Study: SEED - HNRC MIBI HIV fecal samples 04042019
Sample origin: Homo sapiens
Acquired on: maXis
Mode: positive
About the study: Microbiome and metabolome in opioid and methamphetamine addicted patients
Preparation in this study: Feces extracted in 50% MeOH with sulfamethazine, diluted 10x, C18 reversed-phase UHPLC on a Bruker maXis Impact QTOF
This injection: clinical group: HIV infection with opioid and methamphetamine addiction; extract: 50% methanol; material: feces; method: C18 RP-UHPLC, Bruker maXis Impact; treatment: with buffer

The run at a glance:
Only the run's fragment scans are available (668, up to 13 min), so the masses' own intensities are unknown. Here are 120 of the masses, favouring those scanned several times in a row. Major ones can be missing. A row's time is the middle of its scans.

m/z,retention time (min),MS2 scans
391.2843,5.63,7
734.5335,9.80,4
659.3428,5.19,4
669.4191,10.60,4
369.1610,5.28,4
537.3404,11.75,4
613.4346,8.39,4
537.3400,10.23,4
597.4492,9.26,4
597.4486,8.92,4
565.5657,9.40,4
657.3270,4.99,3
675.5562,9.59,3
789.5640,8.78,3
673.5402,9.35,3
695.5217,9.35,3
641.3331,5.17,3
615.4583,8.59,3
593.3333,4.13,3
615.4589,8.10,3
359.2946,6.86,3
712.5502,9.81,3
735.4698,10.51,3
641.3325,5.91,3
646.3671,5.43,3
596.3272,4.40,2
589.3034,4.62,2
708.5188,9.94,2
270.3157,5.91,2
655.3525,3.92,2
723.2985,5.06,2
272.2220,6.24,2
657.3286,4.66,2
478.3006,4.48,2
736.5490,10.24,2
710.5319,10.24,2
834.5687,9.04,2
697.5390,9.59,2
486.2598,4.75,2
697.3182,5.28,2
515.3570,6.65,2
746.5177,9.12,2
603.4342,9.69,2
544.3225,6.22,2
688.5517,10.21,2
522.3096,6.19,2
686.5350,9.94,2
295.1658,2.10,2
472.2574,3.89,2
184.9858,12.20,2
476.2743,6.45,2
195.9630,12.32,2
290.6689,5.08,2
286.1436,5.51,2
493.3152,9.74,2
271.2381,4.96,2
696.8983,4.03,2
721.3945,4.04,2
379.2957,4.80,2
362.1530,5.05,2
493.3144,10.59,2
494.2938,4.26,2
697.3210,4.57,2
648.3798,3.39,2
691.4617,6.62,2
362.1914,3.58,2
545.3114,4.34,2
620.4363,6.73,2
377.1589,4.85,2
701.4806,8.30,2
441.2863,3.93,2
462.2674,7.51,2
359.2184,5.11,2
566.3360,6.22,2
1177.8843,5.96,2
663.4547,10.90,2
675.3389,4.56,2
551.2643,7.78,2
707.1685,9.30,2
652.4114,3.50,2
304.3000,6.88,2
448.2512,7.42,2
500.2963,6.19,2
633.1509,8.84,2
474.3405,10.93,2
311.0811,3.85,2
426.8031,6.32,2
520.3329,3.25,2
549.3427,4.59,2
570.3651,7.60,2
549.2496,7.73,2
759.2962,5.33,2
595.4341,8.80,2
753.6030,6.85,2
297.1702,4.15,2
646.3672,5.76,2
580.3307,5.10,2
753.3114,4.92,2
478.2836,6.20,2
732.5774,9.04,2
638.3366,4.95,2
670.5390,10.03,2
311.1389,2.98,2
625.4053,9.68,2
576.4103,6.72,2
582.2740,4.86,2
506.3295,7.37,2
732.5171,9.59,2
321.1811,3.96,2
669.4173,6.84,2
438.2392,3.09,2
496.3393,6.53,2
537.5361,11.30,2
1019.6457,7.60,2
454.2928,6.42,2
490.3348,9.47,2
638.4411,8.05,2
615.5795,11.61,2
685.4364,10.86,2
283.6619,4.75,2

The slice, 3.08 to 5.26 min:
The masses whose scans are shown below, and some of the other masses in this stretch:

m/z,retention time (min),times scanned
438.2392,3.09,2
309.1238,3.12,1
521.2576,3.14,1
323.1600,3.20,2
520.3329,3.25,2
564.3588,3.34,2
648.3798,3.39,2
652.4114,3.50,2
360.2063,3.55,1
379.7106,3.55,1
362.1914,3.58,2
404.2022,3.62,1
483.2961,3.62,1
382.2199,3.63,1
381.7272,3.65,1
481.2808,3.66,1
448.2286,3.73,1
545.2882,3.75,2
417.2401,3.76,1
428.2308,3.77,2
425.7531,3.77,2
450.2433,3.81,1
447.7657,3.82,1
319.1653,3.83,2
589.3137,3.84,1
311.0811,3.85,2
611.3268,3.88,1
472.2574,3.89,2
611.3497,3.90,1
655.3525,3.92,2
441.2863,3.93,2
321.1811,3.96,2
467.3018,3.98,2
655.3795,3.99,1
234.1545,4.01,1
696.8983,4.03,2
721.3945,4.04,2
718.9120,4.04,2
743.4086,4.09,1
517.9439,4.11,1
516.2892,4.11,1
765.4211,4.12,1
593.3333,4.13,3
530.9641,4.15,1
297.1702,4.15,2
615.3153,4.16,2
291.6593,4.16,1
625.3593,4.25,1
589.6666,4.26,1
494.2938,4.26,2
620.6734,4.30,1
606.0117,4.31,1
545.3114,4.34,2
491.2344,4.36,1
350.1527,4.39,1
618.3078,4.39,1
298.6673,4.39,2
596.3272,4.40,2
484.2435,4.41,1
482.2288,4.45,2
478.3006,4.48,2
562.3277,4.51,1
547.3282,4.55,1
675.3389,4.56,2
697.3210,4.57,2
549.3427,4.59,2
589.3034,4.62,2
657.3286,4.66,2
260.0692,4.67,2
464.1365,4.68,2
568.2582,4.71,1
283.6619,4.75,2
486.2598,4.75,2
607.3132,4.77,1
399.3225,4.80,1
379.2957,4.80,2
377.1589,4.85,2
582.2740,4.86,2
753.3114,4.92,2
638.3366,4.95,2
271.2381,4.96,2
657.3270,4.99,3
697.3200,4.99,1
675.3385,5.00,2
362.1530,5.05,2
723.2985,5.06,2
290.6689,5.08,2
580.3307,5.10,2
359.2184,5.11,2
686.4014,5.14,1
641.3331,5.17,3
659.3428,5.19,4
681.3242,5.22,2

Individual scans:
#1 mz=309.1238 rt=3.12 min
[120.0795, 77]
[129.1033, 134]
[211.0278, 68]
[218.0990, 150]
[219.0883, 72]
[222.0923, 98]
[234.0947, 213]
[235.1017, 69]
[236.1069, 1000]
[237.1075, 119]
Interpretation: Ranked ion formulas (unconfirmed): C18H17N2O3+ 0.19. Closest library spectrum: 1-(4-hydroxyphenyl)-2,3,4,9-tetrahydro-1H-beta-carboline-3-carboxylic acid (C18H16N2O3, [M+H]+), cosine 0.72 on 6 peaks; too weak to name it.

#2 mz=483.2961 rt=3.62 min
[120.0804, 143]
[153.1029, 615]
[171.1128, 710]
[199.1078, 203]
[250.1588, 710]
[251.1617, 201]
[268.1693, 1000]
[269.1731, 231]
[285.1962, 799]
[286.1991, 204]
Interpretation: Small ions: 171.1128 C8H15N2O2+, 153.1029 C8H13N2O+. No confident formula. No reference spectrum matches.

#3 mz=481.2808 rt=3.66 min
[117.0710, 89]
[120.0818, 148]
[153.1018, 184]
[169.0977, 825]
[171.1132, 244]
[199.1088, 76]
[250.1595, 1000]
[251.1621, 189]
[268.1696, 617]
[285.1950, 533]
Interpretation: Small ions: 171.1132 C8H15N2O2+, 169.0977 C8H13N2O2+. No confident formula. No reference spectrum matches.

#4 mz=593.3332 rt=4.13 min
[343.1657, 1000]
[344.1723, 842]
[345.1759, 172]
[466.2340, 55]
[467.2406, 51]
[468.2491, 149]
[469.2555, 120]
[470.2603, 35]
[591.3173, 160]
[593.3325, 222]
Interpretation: C33H45N4O6+; most likely C33H44N4O6 as [M+H]+. No structure assigned.

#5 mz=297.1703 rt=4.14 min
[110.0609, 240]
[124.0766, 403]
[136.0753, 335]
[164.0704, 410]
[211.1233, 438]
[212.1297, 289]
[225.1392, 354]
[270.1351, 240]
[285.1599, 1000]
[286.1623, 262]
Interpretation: No confident formula. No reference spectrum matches.

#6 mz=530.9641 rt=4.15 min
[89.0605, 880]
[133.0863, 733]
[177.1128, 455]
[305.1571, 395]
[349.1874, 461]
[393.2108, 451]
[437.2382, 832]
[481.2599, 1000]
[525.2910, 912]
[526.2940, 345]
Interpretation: Small ions: 133.0863 C6H13O3+. No confident formula. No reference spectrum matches.

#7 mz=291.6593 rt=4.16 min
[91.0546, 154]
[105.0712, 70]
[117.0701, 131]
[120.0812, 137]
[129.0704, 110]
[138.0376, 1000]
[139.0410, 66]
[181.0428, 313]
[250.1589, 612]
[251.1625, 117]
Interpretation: Small ions: 91.0546 C7H7+. No confident formula. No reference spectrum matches.

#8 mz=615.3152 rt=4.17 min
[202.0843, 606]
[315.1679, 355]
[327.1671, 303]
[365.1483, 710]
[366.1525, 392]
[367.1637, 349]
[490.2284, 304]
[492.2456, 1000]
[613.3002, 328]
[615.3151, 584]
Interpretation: Comes out with scan 4, and the two masses fit one molecule, C33H44N4O6, as [M+H]+ there and [M+Na]+ here. So this ion is probably C33H44N4NaO6+.
Fragment ions: 202.0843: C10H13NNaO2+; 327.1671: C14H23N4O5+; 365.1483: C19H22N2NaO4+; 366.1525: C14H23N4NaO6+•; 367.1637: C19H24N2NaO4+; 615.3151: precursor

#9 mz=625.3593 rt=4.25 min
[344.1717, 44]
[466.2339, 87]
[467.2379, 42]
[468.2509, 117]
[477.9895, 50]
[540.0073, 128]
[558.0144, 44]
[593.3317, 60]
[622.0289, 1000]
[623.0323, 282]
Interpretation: Ion formula C34H49N4O7+; adduct and structure open. A better scan would help confirm this. Much of the strong signal is not assigned to this ion.

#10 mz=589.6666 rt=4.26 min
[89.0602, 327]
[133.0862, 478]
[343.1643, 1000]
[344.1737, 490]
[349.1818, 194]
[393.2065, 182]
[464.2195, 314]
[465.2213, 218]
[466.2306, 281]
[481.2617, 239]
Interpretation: Small ions: 133.0862 C6H13O3+, 89.0602 C4H9O2+. No confident formula. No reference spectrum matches.

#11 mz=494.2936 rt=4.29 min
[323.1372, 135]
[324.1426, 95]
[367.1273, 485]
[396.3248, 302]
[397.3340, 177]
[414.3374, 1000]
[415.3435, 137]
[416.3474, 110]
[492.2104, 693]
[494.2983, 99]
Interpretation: Ion formula probably C27H44NO5S+. A better scan would help confirm this.

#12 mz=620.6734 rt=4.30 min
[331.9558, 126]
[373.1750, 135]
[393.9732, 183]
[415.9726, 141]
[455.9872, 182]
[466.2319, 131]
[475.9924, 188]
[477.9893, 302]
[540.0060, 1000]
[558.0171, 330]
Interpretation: Likely inorganic or metal-containing ion.

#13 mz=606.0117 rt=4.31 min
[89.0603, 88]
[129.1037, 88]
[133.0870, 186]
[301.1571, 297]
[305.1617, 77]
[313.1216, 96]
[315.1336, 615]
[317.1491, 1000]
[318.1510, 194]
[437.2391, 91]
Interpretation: Small ions: 89.0603 C4H9O2+. No confident formula. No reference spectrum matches.

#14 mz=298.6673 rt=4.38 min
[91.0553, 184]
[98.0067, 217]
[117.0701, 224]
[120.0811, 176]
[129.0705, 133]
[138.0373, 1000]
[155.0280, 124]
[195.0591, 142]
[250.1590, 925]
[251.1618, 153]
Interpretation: No confident formula. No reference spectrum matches.

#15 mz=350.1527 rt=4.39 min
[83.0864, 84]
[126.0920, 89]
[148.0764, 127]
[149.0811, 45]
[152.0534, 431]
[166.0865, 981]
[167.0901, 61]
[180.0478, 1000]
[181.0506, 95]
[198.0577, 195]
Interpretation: Small ions: 126.0920 C7H12NO+. Ranked ion formulas (unconfirmed): C17H24N3O3S+ 0.39. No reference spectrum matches.

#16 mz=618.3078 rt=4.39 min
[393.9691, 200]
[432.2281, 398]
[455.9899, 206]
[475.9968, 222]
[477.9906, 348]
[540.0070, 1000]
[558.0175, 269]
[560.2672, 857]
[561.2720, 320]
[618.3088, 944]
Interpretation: C32H45N5NaO4S+; most likely C32H45N5O4S as [M+Na]+. No structure assigned.

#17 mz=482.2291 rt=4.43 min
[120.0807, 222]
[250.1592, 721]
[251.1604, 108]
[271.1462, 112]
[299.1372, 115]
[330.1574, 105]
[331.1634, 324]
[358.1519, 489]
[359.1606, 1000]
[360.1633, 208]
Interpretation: C26H32N3O6+; most likely C26H31N3O6 as [M+H]+. No structure assigned.
Fragment ions: 120.0807: C8H10N+; 250.1592: C18H20N+; 299.1372: C14H21NO6+•; 330.1574: C18H22N2O4+•; 358.1519: C19H22N2O5+•; 359.1606: C19H23N2O5+ (loss of C7H9NO)

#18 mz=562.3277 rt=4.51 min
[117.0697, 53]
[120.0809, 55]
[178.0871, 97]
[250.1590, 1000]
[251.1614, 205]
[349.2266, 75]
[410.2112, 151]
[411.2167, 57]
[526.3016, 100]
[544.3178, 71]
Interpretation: Small ions: 120.0809 C8H10N+, 117.0697 C9H9+. No confident formula. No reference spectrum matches.

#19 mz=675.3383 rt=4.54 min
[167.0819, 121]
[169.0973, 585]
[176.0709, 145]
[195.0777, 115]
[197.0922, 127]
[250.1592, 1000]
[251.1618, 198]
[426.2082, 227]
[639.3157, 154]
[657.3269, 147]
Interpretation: Small ions: 169.0973 C8H13N2O2+, 167.0819 C8H11N2O2+. No confident formula. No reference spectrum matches.

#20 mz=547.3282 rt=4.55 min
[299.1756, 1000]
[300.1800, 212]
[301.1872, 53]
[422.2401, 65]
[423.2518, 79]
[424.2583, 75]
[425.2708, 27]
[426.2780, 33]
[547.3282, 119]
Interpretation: C32H43N4O4+; most likely C32H42N4O4 as [M+H]+. No structure assigned.
Fragment ions: 299.1756: C18H23N2O2+; 301.1872: C13H25N4O4+; 547.3282: precursor

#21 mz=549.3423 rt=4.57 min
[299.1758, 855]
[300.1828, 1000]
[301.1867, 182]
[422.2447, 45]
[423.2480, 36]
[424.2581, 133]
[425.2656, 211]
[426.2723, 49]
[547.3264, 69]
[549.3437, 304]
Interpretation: C32H45N4O4+; most likely C32H44N4O4 as [M+H]+. No structure assigned. A better scan would help confirm this.
Fragment ions: 299.1758: C18H23N2O2+; 300.1828: C18H24N2O2+•; 422.2447: C25H32N3O3+ (loss of C7H13NO); 549.3437: precursor

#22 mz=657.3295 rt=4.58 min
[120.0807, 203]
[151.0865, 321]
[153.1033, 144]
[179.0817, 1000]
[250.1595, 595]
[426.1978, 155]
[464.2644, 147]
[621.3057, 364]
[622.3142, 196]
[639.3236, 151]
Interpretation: Small ions: 151.0865 C8H11N2O+, 120.0807 C8H10N+. No confident formula. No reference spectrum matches.

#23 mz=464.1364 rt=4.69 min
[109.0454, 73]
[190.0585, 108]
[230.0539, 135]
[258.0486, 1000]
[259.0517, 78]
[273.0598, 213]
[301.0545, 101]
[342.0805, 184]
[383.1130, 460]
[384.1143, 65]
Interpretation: No confident formula. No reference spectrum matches.

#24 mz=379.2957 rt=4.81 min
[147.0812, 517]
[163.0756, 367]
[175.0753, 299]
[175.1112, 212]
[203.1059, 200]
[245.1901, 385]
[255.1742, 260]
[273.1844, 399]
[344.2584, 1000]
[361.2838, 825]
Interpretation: Ion formula probably C22H39N2O3+.
Fragment ions: 147.0812: C10H11O+; 163.0756: C10H11O2+; 175.0753: C11H11O2+; 175.1112: C12H15O+; 245.1901: C17H25O+ (loss of C5H14N2O2); 344.2584: C22H34NO2+ (loss of H2O + NH3)

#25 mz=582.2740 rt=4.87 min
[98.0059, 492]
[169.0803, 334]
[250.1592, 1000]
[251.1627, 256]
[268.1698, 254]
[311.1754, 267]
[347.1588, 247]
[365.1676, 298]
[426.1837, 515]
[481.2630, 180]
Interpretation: [M+H]+ of C30H39N5O5S; best candidate, uncertain: CNC(=O)NC(C(=O)NC(Cc1ccccc1)CC(O)C(Cc1ccccc1)NC(=O)OCc1cncs1)C(C)C. Class: Carboxylic acids and derivatives.
Possible structures for C30H39N5O5S [M+H]+ (probability): CNC(=O)NC(C(=O)NC(Cc1ccccc1)CC(O)C(Cc1ccccc1)NC(=O)OCc1cncs1)C(C)C: 0.65; none of these: 0.35
Fragment ions: 98.0059: C4H4NS+; 169.0803: C8H13N2S+; 347.1588: C22H23N2S+; 365.1676: C20H23N5S+•; 481.2630: C27H37N4O2S+ (loss of C3H3NO3)

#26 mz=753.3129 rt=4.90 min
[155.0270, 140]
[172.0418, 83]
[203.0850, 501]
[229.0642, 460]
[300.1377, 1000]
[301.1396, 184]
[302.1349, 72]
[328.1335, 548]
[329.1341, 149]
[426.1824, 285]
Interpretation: [M+H]+ of C37H48N6O7S2; best candidate, uncertain: CC(C)C(NC(=O)N(C)Cc1csc(C(C)(O)CO)n1)C(=O)NC(Cc1ccccc1)CC(O)C(Cc1ccccc1)NC(=O)OCc1cncs1.
Possible structures for C37H48N6O7S2 [M+H]+ (probability): CC(C)C(NC(=O)N(C)Cc1csc(C(C)(O)CO)n1)C(=O)NC(Cc1ccccc1)CC(O)C(Cc1ccccc1)NC(=O)OCc1cncs1: 0.63; CC(C)C(NC(=O)N(C)Cc1csc(C(C)(C)OO)n1)C(=O)NC(Cc1ccccc1)CC(O)C(Cc1ccccc1)NC(=O)OCc1cncs1: 0.08; none of these: 0.29
Fragment ions: 155.0270: C6H7N2OS+; 229.0642: C9H13N2O3S+; 300.1377: C13H22N3O3S+; 302.1349: C12H20N3O6+

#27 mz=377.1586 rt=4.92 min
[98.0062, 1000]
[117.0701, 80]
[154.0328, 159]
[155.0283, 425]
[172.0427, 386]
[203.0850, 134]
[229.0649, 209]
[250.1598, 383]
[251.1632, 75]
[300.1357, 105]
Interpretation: Small ions: 117.0701 C9H9+. No confident formula. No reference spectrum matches.

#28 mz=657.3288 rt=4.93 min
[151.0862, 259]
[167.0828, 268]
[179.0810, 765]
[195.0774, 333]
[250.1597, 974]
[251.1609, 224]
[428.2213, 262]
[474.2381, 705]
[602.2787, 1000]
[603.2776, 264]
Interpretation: No confident formula. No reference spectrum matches.

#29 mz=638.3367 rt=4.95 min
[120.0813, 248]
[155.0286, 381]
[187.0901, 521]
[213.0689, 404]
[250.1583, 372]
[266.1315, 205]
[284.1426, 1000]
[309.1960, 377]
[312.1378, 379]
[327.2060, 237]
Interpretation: C34H48N5O5S+; most likely C34H47N5O5S as [M+H]+. No structure assigned. Class: Carboxylic acids and derivatives.
Possible structures for C34H47N5O5S [M+H]+ (probability): CC(=O)NC(Cc1ccccc1)C(O)CC(Cc1ccccc1)NC(=O)C(NC(=O)N(C)Cc1csc(C(C)(C)O)n1)C(C)C (in silico): 0.12; CC(=O)NC(Cc1ccccc1)CC(O)C(Cc1ccccc1)NC(=O)C(NC(=O)N(C)Cc1csc(C(C)(C)O)n1)C(C)C (in silico): 0.04; none of these: 0.84
Fragment ions: 120.0813: C8H10N+; 155.0286: C6H7N2OS+; 187.0901: C8H15N2OS+; 213.0689: C9H13N2O2S+; 250.1583: C10H24N3O2S+; 266.1315: C18H18O2+•; 284.1426: C13H22N3O2S+; 312.1378: C14H22N3O3S+

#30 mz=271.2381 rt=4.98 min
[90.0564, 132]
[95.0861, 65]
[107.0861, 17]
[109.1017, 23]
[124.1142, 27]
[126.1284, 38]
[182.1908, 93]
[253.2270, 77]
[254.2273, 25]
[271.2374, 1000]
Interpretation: Ion formula probably C15H31N2O2+.
Fragment ions: 95.0861: C7H11+ (loss of C8H20N2O2); 107.0861: C8H11+; 109.1017: C8H13+ (loss of C7H18N2O2); 126.1284: C8H16N+ (loss of C7H15NO2); 182.1908: C12H24N+ (loss of C3H7NO2); 253.2270: C15H29N2O+ (loss of H2O); 271.2374: precursor

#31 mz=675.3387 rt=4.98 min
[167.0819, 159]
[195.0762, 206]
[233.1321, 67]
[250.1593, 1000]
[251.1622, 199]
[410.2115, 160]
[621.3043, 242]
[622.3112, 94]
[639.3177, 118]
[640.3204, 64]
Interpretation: Neutral losses: 2 H2O to 639.3177. Small ions: 167.0819 C8H11N2O2+. No confident formula. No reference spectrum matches.

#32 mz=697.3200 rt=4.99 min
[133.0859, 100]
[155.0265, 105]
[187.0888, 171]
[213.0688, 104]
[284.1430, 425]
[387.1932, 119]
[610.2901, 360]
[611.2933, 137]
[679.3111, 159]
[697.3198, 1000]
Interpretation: Neutral losses: H2O to 679.3111. Small ions: 133.0859 C6H13O3+. No confident formula. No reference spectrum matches.

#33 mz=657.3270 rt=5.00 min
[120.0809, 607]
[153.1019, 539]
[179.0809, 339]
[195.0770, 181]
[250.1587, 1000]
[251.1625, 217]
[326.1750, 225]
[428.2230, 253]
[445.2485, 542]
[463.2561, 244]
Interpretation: Small ions: 120.0809 C8H10N+. No confident formula. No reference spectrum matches.

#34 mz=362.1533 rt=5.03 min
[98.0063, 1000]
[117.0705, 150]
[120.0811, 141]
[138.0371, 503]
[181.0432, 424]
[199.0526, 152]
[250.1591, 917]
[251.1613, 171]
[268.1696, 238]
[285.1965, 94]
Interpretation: Small ions: 120.0811 C8H10N+, 117.0705 C9H9+. Ranked ion formulas (unconfirmed): C18H24N3O3S+ 0.45. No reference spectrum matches.

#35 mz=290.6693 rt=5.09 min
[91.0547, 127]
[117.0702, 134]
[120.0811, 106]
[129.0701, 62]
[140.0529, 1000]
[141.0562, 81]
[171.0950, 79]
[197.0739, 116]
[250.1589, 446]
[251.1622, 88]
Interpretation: No confident formula. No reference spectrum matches.

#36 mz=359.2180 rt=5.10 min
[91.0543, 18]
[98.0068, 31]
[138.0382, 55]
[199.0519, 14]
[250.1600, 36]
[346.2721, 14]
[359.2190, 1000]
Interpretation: Ion formula probably C20H32NaO4+. A better scan would help confirm this.

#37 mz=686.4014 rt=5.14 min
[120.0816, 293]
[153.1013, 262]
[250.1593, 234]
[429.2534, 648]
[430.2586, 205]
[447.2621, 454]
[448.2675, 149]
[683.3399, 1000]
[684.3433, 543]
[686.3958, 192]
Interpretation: Small ions: 120.0816 C8H10N+. No confident formula. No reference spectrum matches.

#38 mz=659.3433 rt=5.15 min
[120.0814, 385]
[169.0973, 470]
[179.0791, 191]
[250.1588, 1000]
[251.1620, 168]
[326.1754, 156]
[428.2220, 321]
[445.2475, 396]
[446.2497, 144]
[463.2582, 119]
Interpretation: Ion formula probably C37H47N4O7+. This ion alone may not settle the call.
Fragment ions: 120.0814: C8H10N+; 169.0973: C8H13N2O2+; 250.1588: C18H20N+; 326.1754: C20H24NO3+; 428.2220: C28H30NO3+; 445.2475: C25H35NO6+•; 463.2582: C25H37NO7+•

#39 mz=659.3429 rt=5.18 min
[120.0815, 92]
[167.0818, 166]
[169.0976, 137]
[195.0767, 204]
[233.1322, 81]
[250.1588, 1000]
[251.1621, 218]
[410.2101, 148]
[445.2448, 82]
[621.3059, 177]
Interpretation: Ion formula probably C37H47N4O7+. This ion alone may not settle the call.
Fragment ions: 120.0815: C8H10N+; 167.0818: C8H11N2O2+; 169.0976: C8H13N2O2+; 195.0767: C9H11N2O3+; 233.1322: C18H17+; 250.1588: C18H20N+; 445.2448: C23H33N4O5+

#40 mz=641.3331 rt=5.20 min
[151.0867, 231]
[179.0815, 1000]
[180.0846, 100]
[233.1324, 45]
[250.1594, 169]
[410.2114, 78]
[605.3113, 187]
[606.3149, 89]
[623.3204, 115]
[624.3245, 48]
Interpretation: C37H45N4O6+; most likely C37H44N4O6 as [M+H]+. No structure assigned.
Fragment ions: 151.0867: C8H11N2O+; 179.0815: C9H11N2O2+; 233.1324: C18H17+; 250.1594: C18H20N+; 410.2114: C28H28NO2+

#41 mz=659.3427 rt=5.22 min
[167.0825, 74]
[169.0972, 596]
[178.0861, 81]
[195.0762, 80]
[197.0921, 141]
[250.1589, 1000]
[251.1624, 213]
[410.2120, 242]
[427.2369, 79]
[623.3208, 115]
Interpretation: Small ions: 169.0972 C8H13N2O2+. Ranked ion formulas (unconfirmed): C30H44FN10O6+ 0.50. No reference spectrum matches.

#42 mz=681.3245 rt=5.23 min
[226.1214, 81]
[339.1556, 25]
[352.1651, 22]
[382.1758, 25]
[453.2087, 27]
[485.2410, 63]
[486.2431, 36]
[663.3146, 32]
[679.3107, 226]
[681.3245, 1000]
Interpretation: Neutral losses: H2O to 663.3146. No confident formula. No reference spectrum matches.

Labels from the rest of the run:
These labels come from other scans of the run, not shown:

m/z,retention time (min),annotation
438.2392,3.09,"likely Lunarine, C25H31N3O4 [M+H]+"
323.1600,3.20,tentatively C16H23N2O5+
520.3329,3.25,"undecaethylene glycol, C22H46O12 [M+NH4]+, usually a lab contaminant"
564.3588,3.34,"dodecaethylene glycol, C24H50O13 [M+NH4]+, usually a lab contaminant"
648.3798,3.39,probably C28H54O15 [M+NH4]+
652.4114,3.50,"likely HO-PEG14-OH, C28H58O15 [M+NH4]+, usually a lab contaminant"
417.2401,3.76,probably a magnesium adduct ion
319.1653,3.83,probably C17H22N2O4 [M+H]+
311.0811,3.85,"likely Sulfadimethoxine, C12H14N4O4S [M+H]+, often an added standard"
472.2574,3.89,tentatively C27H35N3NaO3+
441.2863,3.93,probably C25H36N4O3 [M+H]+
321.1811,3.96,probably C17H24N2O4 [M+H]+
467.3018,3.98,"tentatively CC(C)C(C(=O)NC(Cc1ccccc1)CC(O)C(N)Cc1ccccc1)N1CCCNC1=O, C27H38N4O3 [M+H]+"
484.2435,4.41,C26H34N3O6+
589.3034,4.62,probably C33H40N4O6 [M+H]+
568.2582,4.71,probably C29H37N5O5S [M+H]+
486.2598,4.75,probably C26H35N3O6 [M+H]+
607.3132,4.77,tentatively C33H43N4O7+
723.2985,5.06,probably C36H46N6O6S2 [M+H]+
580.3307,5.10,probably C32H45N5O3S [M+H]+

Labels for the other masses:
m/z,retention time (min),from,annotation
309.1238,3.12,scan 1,no label
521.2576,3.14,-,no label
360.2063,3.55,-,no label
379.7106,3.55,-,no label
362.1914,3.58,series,"probably an ethoxylated polymer, in a series 44.026 Da apart in neutral mass"
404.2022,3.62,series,"probably an ethoxylated polymer, in a series 44.026 Da apart in neutral mass"
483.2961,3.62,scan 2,no label
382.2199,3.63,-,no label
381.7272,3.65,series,"probably an ethoxylated polymer, in a series 44.026 Da apart in neutral mass"
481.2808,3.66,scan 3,no label
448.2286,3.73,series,"probably an ethoxylated polymer, in a series 44.026 Da apart in neutral mass"
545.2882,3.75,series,"probably an ethoxylated polymer, in a series 44.026 Da apart in neutral mass"
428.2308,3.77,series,"probably an ethoxylated polymer, in a series 44.026 Da apart in neutral mass"
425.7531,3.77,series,"probably an ethoxylated polymer, in a series 44.026 Da apart in neutral mass"
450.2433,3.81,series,"probably an ethoxylated polymer, in a series 44.026 Da apart in neutral mass"
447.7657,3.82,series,"probably an ethoxylated polymer, in a series 44.026 Da apart in neutral mass"
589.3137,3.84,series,"probably an ethoxylated polymer, in a series 44.026 Da apart in neutral mass"
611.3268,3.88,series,"probably an ethoxylated polymer, in a series 44.026 Da apart in neutral mass"
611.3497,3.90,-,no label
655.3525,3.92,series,"probably an ethoxylated polymer, in a series 44.026 Da apart in neutral mass"
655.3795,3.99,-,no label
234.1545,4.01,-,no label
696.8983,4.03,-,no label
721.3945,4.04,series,"probably an ethoxylated polymer, in a series 44.026 Da apart in neutral mass"
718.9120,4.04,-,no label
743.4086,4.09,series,"probably an ethoxylated polymer, in a series 44.026 Da apart in neutral mass"
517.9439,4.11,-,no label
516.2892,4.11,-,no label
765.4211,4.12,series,"probably an ethoxylated polymer, in a series 44.026 Da apart in neutral mass"
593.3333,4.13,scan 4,probably C33H44N4O6 [M+H]+
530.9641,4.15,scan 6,no label
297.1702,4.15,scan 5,no label
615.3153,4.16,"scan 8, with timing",probably [M+Na]+ of the molecule that gives 593.3333 (C33H44N4O6)
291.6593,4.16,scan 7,no label
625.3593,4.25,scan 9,probably C34H49N4O7+ (the spectrum may be mixed)
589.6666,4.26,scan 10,no label
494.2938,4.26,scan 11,tentatively C27H44NO5S+
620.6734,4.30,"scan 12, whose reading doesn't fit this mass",no label
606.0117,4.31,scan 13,no label
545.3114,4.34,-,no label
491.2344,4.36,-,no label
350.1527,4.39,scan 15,no label
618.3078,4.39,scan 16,probably C32H45N5O4S [M+Na]+
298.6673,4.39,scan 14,no label
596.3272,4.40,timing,probably [M+H]+ of the molecule that gives 618.3078 (C32H45N5O4S)
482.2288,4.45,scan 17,probably C26H31N3O6 [M+H]+
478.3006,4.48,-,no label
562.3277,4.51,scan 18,no label
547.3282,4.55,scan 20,probably C32H42N4O4 [M+H]+
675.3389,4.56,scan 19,no label
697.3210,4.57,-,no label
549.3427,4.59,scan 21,probably C32H44N4O4 [M+H]+
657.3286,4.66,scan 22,no label
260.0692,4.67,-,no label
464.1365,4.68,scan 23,no label
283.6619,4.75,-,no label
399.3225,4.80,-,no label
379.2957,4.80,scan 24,tentatively C22H39N2O3+
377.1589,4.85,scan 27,no label
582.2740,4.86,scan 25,"tentatively CNC(=O)NC(C(=O)NC(Cc1ccccc1)CC(O)C(Cc1ccccc1)NC(=O)OCc1cncs1)C(C)C, C30H39N5O5S [M+H]+"
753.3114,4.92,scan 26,"tentatively CC(C)C(NC(=O)N(C)Cc1csc(C(C)(O)CO)n1)C(=O)NC(Cc1ccccc1)CC(O)C(Cc1ccccc1)NC(=O)OCc1cncs1, C37H48N6O7S2 [M+H]+"
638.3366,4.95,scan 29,probably C34H47N5O5S [M+H]+
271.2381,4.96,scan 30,tentatively C15H31N2O2+
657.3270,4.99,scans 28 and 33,no label
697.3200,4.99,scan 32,no label
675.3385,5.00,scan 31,no label
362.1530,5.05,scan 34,no label
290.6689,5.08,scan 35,no label
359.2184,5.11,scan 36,tentatively C20H32NaO4+
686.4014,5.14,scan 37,no label
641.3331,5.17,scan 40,probably C37H44N4O6 [M+H]+
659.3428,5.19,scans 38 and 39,tentatively C37H47N4O7+
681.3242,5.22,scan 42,no label

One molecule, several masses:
- At 4.13 min, 2 masses probably come from one molecule, C33H44N4O6: 593.3333 [M+H]+ and 615.3153 [M+Na]+.
- At 4.39 min, 2 masses probably come from one molecule, C32H45N5O4S: 618.3078 [M+Na]+ and 596.3272 [M+H]+.